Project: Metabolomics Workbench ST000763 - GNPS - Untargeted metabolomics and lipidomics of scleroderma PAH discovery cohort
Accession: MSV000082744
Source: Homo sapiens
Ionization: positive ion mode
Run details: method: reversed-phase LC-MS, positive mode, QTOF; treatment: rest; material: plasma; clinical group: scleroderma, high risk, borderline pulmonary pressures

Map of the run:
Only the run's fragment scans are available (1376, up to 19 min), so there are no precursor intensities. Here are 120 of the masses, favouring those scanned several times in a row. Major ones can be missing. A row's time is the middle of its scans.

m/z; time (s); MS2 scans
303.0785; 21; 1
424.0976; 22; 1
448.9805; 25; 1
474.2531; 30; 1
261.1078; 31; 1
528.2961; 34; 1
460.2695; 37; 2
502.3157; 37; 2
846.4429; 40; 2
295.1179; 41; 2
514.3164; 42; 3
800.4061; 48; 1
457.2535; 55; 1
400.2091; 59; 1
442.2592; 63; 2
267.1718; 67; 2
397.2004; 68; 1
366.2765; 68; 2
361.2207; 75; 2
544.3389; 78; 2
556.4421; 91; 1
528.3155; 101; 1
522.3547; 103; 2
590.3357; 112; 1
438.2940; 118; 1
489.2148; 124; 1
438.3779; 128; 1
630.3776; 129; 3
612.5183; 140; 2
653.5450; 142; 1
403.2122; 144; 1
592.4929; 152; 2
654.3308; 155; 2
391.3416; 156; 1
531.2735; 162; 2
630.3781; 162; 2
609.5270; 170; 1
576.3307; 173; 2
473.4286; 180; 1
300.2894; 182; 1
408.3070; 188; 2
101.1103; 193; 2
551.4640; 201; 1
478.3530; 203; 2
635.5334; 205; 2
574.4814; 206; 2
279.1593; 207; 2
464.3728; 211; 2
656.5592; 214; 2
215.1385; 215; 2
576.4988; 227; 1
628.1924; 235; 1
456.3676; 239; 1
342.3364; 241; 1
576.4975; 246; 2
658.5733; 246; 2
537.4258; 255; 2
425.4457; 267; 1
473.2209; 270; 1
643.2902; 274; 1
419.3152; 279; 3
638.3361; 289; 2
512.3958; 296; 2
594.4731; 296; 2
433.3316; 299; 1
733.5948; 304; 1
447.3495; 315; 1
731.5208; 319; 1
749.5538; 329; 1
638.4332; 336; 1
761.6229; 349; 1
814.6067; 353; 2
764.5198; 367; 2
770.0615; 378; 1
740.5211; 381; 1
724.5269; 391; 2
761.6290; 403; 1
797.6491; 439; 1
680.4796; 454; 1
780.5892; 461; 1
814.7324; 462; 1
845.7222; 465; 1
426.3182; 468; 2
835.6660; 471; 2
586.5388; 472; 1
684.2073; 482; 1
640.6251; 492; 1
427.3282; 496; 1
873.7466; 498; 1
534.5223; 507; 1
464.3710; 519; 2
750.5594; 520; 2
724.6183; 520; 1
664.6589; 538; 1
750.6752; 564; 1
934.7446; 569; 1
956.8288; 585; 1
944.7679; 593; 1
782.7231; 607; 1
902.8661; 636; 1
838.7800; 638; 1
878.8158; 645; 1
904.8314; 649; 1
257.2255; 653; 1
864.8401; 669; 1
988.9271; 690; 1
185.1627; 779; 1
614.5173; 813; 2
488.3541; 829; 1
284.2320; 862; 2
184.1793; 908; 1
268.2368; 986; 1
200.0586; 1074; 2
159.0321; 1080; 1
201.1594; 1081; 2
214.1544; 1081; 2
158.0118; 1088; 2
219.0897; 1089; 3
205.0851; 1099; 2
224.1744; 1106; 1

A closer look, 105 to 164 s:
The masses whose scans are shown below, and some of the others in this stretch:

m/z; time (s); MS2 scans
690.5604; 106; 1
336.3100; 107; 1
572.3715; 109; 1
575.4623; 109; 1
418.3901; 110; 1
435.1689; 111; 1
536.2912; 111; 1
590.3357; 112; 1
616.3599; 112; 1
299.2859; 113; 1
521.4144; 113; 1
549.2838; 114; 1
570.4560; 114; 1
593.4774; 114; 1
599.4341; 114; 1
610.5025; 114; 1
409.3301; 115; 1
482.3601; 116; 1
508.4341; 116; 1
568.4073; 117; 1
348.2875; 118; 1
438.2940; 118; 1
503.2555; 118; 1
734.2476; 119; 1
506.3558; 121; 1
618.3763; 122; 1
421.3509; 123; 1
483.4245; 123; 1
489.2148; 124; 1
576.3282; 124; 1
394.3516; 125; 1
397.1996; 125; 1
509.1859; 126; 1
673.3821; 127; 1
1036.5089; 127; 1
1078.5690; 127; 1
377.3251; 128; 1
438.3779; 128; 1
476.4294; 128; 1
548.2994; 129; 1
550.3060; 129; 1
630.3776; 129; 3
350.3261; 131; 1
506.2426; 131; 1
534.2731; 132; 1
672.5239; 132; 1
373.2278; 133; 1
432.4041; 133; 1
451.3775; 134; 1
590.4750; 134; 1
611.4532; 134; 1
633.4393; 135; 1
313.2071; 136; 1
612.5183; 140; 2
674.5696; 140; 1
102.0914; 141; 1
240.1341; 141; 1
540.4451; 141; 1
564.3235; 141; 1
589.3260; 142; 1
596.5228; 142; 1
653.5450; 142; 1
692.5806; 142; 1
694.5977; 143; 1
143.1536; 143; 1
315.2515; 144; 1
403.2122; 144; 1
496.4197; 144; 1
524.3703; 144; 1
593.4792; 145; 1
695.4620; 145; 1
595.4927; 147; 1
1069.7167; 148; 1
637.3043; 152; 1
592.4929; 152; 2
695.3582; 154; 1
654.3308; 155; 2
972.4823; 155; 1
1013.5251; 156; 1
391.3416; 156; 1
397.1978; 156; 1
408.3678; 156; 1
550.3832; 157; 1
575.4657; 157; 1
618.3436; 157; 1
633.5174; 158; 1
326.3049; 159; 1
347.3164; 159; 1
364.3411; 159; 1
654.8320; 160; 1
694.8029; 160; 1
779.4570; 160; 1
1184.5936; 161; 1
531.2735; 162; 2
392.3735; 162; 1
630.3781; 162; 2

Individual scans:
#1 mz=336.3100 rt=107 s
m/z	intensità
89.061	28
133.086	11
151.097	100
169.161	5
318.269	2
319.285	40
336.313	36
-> Likely Triethylene Glycol Monododecyl Ether, CCCCCCCCCCCCOCCOCCOCCO or a close isomer (C18H38O4, [M+NH4]+). Estimated probability 0.80. Likely class: Organooxygen compounds.
Assigned peaks: 151.097 C6H15O4+ loss of C12H27N; 319.285 C18H39O4+ loss of NH3; 336.313 C18H42NO4+ precursor

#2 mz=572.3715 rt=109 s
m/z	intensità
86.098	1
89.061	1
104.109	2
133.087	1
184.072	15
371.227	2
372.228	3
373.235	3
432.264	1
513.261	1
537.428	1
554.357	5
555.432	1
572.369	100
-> Tentative composition C30H55NO7P+. Estimated probability 0.65. Likely class: Glycerophospholipids.
Assigned peaks: 184.072 C5H15NO4P+; 372.228 C19H35NO4P+; 373.235 C16H38O7P+ loss of C14H17N; 554.357 C30H53NO6P+ loss of H2O; 572.369 C30H55NO7P+ precursor

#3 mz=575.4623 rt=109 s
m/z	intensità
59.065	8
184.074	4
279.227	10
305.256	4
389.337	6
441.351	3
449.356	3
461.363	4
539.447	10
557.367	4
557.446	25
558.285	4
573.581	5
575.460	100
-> Tentative composition C36H63O5+. A better scan would help confirm this.

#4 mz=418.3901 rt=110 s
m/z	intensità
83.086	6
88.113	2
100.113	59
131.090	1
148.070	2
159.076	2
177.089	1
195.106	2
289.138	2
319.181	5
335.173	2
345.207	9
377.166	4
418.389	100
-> Low-mass fragments fit 100.113 C6H14N+, 83.086 C6H11+. Tentative formulas, best first: C24H52NO4+ 0.41. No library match.

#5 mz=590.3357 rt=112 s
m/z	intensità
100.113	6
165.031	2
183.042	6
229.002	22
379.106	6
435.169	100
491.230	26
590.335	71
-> Low-mass fragments fit 100.113 C6H14N+. Tentative formulas, best first: C29H54NO7P2+ 0.22. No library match.

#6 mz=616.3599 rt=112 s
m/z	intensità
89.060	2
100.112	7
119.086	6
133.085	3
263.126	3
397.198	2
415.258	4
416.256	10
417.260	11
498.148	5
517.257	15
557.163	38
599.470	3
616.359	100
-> Tentative composition C29H56NNaO9P+. Another ion of the same compound would help confirm this.

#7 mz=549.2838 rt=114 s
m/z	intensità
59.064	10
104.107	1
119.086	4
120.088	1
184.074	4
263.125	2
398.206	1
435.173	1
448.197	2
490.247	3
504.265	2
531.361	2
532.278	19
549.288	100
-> Neutral losses: CH3NO to 504.265. Low-mass fragments fit 119.086 C9H11+, 104.107 C5H14NO+. Formula: undetermined. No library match.

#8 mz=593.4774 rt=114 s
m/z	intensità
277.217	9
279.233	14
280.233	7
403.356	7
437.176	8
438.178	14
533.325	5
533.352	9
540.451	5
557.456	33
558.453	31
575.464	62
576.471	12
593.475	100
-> The ion is C36H65O6+. A better scan would help confirm this. Estimated probability 0.92.
Assigned peaks: 277.217 C18H29O2+; 279.233 C18H31O2+; 403.356 C27H47O2+ loss of C9H18O4; 557.456 C36H61O4+ loss of 2 H2O; 575.464 C36H63O5+ loss of H2O; 576.471 C36H64O5+•; 593.475 C36H65O6+ precursor

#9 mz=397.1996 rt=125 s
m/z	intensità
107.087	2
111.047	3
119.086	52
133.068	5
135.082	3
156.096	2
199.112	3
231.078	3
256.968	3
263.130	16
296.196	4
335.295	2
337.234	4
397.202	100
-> The ion is C24H29O5+. A better scan would help confirm this. Estimated probability 0.94.
Assigned peaks: 119.086 C9H11+; 199.112 C14H15O+ loss of C10H14O4; 397.202 C24H29O5+ precursor
Ranked candidates for C24H30O6 [M+H-H2O]+: Dimethyldibenzylidene sorbitol, Cc1ccc(C2OC3COC(c4ccc(C)c(C)c4)OC3C(C(O)CO)O2)cc1C, p=17%; Cc1ccc(C)c(C2OC3COC(c4cc(C)ccc4C)OC3C(C(O)CO)O2)c1, p=6%; something else, p=77%

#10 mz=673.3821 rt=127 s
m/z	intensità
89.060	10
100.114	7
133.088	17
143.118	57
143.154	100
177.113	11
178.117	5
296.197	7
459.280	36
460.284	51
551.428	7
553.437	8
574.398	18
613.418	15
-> Low-mass fragments fit 143.154 C8H19N2+, 143.118 C7H15N2O+, 89.060 C4H9O2+. Formula: undetermined. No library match.

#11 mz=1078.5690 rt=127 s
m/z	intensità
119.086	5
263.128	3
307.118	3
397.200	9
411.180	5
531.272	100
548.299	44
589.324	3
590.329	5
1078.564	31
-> Tentative composition C66H80NO12+. Another ion of the same compound would help confirm this. Some main peaks are unassigned, so the spectrum may be mixed.

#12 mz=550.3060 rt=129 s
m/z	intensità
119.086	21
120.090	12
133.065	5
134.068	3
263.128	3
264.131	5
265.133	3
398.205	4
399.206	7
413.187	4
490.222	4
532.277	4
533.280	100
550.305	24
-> Tentative composition C33H42NO6+. What was isolated is the M+2 isotope of that ion. Estimated probability 0.76.

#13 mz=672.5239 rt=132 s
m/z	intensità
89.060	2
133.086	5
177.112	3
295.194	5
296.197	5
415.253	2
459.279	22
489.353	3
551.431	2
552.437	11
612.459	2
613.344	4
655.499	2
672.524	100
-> Tentative composition C34H74NO11+. Estimated probability 0.86. Likely class: Organooxygen compounds.
Assigned peaks: 89.060 C4H9O2+; 133.086 C6H13O3+; 177.112 C8H17O4+; 295.194 C20H25NO+•; 296.197 C17H28O4+•; 415.253 C18H39O10+; 459.279 C20H43O11+; 552.437 C33H60O6+•; 655.499 C34H71O11+ loss of NH3; 672.524 C34H74NO11+ precursor

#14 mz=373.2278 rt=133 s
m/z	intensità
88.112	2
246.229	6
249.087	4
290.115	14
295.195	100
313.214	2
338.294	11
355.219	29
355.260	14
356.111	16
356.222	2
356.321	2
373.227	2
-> Neutral losses: H2O to 355.219. Tentative formulas, best first: C25H29N2O+ 0.74. The first would be C25H28N2O as [M+H]+. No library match.

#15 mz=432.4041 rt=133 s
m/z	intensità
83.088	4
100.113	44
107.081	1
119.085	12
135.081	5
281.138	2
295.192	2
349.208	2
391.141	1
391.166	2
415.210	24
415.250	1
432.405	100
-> Low-mass fragments fit 135.081 C9H11O+, 119.085 C9H11+, 100.113 C6H14N+. Formula: undetermined. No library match.

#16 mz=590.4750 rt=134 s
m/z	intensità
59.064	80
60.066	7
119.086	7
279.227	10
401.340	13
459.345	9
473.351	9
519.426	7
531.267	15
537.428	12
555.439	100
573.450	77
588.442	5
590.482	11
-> Tentative composition C36H64NO5+. Estimated probability 0.77.
Assigned peaks: 119.086 C9H11+; 401.340 C27H45O2+ loss of C9H19NO3; 459.345 C29H47O4+ loss of C7H17NO; 537.428 C36H57O3+ loss of 2 H2O + NH3; 555.439 C36H59O4+ loss of H2O + NH3; 573.450 C36H61O5+ loss of NH3; 590.482 C36H64NO5+ precursor

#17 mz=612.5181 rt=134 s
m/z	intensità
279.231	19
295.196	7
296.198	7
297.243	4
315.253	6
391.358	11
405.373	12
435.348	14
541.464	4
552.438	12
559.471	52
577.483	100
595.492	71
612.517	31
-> Likely formula C36H66O6 ([M+NH4]+, ion C36H70NO6+). Estimated probability 0.86.
Assigned peaks: 279.231 C18H31O2+; 297.243 C18H33O3+; 315.253 C18H35O4+; 391.358 C26H47O2+; 405.373 C27H49O2+; 541.464 C36H61O3+; 552.438 C33H60O6+•; 559.471 C36H63O4+ loss of 2 H2O + NH3; 577.483 C36H65O5+ loss of H2O + NH3; 595.492 C36H67O6+ loss of NH3; 612.517 C36H70NO6+ precursor

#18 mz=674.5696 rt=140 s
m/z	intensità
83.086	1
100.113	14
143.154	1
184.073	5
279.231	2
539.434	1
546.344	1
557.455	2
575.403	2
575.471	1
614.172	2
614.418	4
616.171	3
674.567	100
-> Low-mass fragments fit 143.154 C8H19N2+, 100.113 C6H14N+. Formula: undetermined. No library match.

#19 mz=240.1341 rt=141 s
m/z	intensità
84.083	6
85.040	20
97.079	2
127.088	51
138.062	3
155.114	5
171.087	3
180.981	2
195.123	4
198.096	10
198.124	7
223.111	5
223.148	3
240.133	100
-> Neutral losses: C2H2O to 198.124. Low-mass fragments fit 171.087 C6H11N4O2+, 85.040 C3H5N2O+. Formula: undetermined. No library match.

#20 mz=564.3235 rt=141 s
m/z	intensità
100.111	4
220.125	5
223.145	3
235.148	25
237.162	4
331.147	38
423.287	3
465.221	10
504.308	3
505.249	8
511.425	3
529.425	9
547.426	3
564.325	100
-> Neutral losses: C3H9N to 505.249. Low-mass fragments fit 100.111 C6H14N+. Formula: undetermined. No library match.

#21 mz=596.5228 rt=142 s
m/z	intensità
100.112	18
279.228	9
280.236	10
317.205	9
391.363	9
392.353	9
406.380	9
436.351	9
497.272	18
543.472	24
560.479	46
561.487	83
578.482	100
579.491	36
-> Neutral losses: H2O + NH3 to 561.487. Low-mass fragments fit 100.112 C6H14N+. Formula: undetermined. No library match.

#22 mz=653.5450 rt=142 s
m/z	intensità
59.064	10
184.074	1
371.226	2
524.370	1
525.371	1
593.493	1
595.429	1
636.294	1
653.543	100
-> Tentative composition C38H73N2O6+. Another ion of the same compound would help confirm this.

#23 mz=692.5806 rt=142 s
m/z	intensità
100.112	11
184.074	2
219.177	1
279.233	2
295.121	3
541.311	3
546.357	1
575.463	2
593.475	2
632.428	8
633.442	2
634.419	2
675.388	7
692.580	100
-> Low-mass fragments fit 100.112 C6H14N+. Formula: undetermined. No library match.

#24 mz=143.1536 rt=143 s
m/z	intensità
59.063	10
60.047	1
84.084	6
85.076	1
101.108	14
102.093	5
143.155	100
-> Likely formula C8H18N2 ([M+H]+, ion C8H19N2+).

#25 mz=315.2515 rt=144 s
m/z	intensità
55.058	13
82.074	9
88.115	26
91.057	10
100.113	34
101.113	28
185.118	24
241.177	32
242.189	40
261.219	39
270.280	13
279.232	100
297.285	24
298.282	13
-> Likely formula C18H34O4 ([M+H]+, ion C18H35O4+).

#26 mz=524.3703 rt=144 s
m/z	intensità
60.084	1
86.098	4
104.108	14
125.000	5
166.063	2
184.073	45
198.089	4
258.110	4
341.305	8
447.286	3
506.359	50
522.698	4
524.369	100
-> Lipid: LPC 18:0 (C26H54NO7P, [M+H]+). Branching and the place of the chain on the backbone are not determined.
Assigned peaks: 104.108 C5H14NO+; 125.000 C2H6O4P+; 166.063 C5H13NO3P+; 184.073 C5H15NO4P+; 198.089 C6H17NO4P+; 258.110 C8H21NO6P+; 341.305 C21H41O3+ loss of C5H14NO4P; 447.286 C23H44O6P+; 506.359 C26H53NO6P+ loss of H2O; 524.369 C26H55NO7P+ precursor

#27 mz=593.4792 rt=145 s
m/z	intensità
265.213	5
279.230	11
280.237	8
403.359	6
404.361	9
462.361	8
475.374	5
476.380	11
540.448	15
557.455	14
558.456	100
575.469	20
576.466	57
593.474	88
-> Tentative composition C36H65O6+. A better scan would help confirm this. Some main peaks are unassigned, so the spectrum may be mixed.

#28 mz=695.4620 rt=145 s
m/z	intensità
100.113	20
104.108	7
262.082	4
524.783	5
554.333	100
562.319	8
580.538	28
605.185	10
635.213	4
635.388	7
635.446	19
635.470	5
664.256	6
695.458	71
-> Low-mass fragments fit 104.108 C5H14NO+, 100.113 C6H14N+. Formula: undetermined. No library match.

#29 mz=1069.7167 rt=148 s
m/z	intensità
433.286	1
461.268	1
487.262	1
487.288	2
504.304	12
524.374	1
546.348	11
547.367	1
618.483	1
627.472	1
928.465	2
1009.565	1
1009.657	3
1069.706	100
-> Elutes with scan 26, and the two masses fit one molecule, C26H54NO7P, as [M+H]+ there and [2M+Na]+ here. Tentatively the lipid LPC 18:0 (C26H54NO7P, [2M+Na]+). Another ion of the same compound would help confirm this. Estimated probability 0.68.
Assigned peaks: 1009.657 C49H100N2NaO13P2+ loss of C3H8O; 1069.706 C52H108N2NaO14P2+ precursor

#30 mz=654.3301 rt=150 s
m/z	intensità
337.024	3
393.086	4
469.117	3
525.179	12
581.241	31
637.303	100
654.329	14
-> [M+NH4]+ of C33H50O8P2; best candidate, uncertain: CC(C)(C)c1ccc(OP2(=O)OCC3(CO2)COP(=O)(Oc2ccc(C(C)(C)C)cc2C(C)(C)C)OC3)c(C(C)(C)C)c1. Estimated probability 0.63.
Assigned peaks: 393.086 C15H23O8P2+; 525.179 C25H35O8P2+ loss of C8H19N; 581.241 C29H43O8P2+ loss of C4H11N; 637.303 C33H51O8P2+ loss of NH3; 654.329 C33H54NO8P2+ precursor
Ranked candidates for C33H50O8P2 [M+NH4]+: CC(C)(C)c1ccc(OP2(=O)OCC3(CO2)COP(=O)(Oc2ccc(C(C)(C)C)cc2C(C)(C)C)OC3)c(C(C)(C)C)c1, p=63%; something else, p=37%

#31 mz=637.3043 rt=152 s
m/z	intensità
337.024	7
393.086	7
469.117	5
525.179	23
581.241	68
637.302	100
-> Elutes with scan 30, and together they fit one molecule, C33H50O8P2, as [M+NH4]+ there and [M+H]+ here. That would make the ion C33H51O8P2+.
Assigned peaks: 337.024 C11H15O8P2+; 393.086 C15H23O8P2+; 469.117 C21H27O8P2+ loss of C12H24; 525.179 C25H35O8P2+ loss of C8H16; 581.241 C29H43O8P2+ loss of C4H8; 637.302 C33H51O8P2+ precursor

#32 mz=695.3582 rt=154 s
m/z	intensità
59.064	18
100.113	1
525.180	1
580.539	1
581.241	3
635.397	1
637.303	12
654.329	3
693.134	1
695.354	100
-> Tentative composition C35H57N2O8P2+. Another ion of the same compound would help confirm this. Estimated probability 0.73.
Assigned peaks: 581.241 C29H43O8P2+ loss of C6H14N2; 637.303 C33H51O8P2+ loss of C2H6N2; 654.329 C33H54NO8P2+ loss of C2H3N; 695.354 C35H57N2O8P2+ precursor

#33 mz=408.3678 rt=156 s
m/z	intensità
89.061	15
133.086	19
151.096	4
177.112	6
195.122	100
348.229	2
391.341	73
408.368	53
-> [M+NH4]+ of C22H46O5; a weak lead is 2-[2-[2-(2-tetradecoxyethoxy)ethoxy]ethoxy]ethanol, CCCCCCCCCCCCCCOCCOCCOCCOCCO or something close to it. Estimated probability 0.51. Likely class: Organooxygen compounds.
Assigned peaks: 151.096 C6H15O4+; 195.122 C8H19O5+; 391.341 C22H47O5+ loss of NH3; 408.368 C22H50NO5+ precursor

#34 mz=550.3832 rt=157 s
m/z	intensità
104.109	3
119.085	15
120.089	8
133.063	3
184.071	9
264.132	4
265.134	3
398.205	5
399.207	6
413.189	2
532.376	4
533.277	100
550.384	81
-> The ion is C28H57NO7P+. Some main peaks are unassigned, so the spectrum may be mixed.

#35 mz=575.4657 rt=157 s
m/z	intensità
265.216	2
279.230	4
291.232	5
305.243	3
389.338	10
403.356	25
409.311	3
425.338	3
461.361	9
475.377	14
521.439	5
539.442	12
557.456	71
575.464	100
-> Tentative composition C36H63O5+. A better scan would help confirm this. Estimated probability 0.86.
Assigned peaks: 291.232 C19H31O2+; 403.356 C27H47O2+ loss of C9H16O3; 461.361 C29H49O4+ loss of C7H14O; 475.377 C30H51O4+ loss of C6H12O; 557.456 C36H61O4+ loss of H2O; 575.464 C36H63O5+ precursor

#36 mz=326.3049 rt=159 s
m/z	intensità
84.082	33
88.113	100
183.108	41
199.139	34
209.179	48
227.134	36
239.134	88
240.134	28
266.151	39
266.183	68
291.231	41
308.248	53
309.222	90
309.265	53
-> The ion is C20H40NO2+.

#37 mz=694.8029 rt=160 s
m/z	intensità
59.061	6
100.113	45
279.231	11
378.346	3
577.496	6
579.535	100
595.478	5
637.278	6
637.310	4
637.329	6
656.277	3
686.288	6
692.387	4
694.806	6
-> Low-mass fragments fit 100.113 C6H14N+, 59.061 C2H7N2+. Formula: undetermined. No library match.

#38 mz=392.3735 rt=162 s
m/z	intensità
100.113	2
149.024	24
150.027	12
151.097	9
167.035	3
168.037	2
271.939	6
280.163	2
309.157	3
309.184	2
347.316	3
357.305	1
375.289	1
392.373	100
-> Tentative composition C22H50NO4+. This spectrum alone may not be enough to confirm it.

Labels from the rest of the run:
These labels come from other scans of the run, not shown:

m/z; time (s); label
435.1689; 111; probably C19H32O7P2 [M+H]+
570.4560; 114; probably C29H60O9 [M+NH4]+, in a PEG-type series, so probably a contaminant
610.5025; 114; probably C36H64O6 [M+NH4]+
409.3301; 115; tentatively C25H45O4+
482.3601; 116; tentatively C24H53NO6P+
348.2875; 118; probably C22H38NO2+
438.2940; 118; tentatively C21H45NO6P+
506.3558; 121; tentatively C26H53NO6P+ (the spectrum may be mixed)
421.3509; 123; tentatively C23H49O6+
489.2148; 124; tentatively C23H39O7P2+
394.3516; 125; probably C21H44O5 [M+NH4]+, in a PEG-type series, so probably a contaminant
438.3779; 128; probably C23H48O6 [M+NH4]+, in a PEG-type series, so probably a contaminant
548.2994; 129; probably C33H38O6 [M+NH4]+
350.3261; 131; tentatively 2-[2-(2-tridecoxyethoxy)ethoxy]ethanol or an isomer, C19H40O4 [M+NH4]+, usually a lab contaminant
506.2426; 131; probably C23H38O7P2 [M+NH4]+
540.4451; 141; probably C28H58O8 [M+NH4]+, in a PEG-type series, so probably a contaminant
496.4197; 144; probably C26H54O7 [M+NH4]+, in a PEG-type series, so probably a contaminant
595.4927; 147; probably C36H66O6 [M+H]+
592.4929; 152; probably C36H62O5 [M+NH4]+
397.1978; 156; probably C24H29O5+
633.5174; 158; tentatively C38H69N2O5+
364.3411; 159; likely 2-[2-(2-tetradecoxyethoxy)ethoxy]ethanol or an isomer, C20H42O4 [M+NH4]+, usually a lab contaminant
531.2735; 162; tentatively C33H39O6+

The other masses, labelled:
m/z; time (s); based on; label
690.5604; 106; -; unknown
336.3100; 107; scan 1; likely Triethylene Glycol Monododecyl Ether or an isomer, C18H38O4 [M+NH4]+, usually a lab contaminant
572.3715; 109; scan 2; tentatively C30H55NO7P+
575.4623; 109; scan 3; tentatively C36H63O5+
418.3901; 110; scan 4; unknown
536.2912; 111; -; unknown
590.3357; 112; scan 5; unknown
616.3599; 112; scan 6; tentatively C29H56NNaO9P+
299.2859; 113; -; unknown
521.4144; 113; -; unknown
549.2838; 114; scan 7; unknown
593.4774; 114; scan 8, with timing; probably [M+H]+ of the molecule that gives 610.5025 (C36H64O6)
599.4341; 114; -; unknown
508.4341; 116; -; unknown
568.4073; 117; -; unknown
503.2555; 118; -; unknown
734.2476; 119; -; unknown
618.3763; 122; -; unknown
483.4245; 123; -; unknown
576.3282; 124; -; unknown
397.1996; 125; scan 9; probably C24H29O5+
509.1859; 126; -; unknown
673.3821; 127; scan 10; unknown
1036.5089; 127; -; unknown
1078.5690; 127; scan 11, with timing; probably [2M+NH4]+ of the molecule that gives 548.2994 (C33H38O6)
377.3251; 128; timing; probably [M+H]+ of the molecule that gives 394.3516 (C21H44O5), in a PEG-type series, so probably a contaminant
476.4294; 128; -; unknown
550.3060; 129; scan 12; perhaps an isotope peak of C33H42NO6+
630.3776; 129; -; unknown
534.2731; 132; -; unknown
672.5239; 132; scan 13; tentatively C34H74NO11+
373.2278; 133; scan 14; unknown
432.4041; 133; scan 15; unknown
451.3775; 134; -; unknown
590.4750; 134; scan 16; tentatively C36H64NO5+
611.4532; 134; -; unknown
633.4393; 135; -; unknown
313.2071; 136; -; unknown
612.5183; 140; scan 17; probably C36H66O6 [M+NH4]+
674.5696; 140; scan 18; unknown
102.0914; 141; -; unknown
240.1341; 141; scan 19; unknown
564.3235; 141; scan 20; unknown
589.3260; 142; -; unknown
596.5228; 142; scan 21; unknown
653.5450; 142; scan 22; tentatively C38H73N2O6+
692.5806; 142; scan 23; unknown
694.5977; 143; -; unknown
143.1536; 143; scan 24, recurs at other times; probably C8H18N2 [M+H]+ (perhaps background, or a peak's tail)
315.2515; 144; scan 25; probably C18H34O4 [M+H]+
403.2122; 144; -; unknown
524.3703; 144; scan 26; LPC 18:0, C26H54NO7P [M+H]+
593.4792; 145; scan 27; tentatively C36H65O6+ (the spectrum may be mixed)
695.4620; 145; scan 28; unknown
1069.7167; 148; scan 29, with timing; probably [2M+Na]+ of the molecule that gives 524.3703 (LPC 18:0)
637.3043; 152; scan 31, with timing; probably [M+H]+ of the molecule that gives 654.3308 (C33H50O8P2), usually a lab contaminant
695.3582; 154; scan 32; tentatively C35H57N2O8P2+
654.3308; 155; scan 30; tentatively CC(C)(C)c1ccc(OP2(=O)OCC3(CO2)COP(=O)(Oc2ccc(C(C)(C)C)cc2C(C)(C)C)OC3)c(C(C)(C)C)c1, C33H50O8P2 [M+NH4]+, usually a lab contaminant
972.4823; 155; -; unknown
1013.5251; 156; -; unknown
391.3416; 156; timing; probably [M+H]+ of the molecule that gives 408.3678 (C22H46O5), usually a lab contaminant
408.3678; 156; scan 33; tentatively 2-[2-[2-(2-tetradecoxyethoxy)ethoxy]ethoxy]ethanol or an isomer, C22H46O5 [M+NH4]+, usually a lab contaminant
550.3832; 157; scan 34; probably C28H57NO7P+ (the spectrum may be mixed)
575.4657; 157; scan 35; tentatively C36H63O5+
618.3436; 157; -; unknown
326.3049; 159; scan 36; probably C20H40NO2+
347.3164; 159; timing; probably [M+H]+ of the molecule that gives 364.3411 (likely 2-[2-(2-tetradecoxyethoxy)ethoxy]ethanol or an isomer), usually a lab contaminant
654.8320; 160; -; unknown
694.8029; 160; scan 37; unknown
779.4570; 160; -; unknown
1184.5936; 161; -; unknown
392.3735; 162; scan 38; tentatively C22H50NO4+
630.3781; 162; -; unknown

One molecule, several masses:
- At 114 s, 2 masses probably come from one molecule, C36H64O6: 610.5025 [M+NH4]+ and 593.4774 [M+H]+.
- At 125 s, 2 masses probably come from one molecule, C21H44O5, in a PEG-type series, so probably a contaminant: 394.3516 [M+NH4]+ and 377.3251 [M+H]+.
- At 129 s, 2 masses probably come from one molecule, C33H38O6: 548.2994 [M+NH4]+ and 1078.5690 [2M+NH4]+.
- At 144 s, 2 masses probably come from one molecule, LPC 18:0 (C26H54NO7P): 524.3703 [M+H]+ and 1069.7167 [2M+Na]+.
- At 155 s, 2 masses probably come from one molecule, tentatively CC(C)(C)c1ccc(OP2(=O)OCC3(CO2)COP(=O)(Oc2ccc(C(C)(C)C)cc2C(C)(C)C)OC3)c(C(C)(C)C)c1 (C33H50O8P2), usually a lab contaminant: 654.3308 [M+NH4]+ and 637.3043 [M+H]+.
- At 156 s, 2 masses probably come from one molecule, tentatively 2-[2-[2-(2-tetradecoxyethoxy)ethoxy]ethoxy]ethanol or an isomer (C22H46O5), usually a lab contaminant: 408.3678 [M+NH4]+ and 391.3416 [M+H]+.
- At 159 s, 2 masses probably come from one molecule, likely 2-[2-(2-tetradecoxyethoxy)ethoxy]ethanol or an isomer (C20H42O4), usually a lab contaminant: 364.3411 [M+NH4]+ and 347.3164 [M+H]+.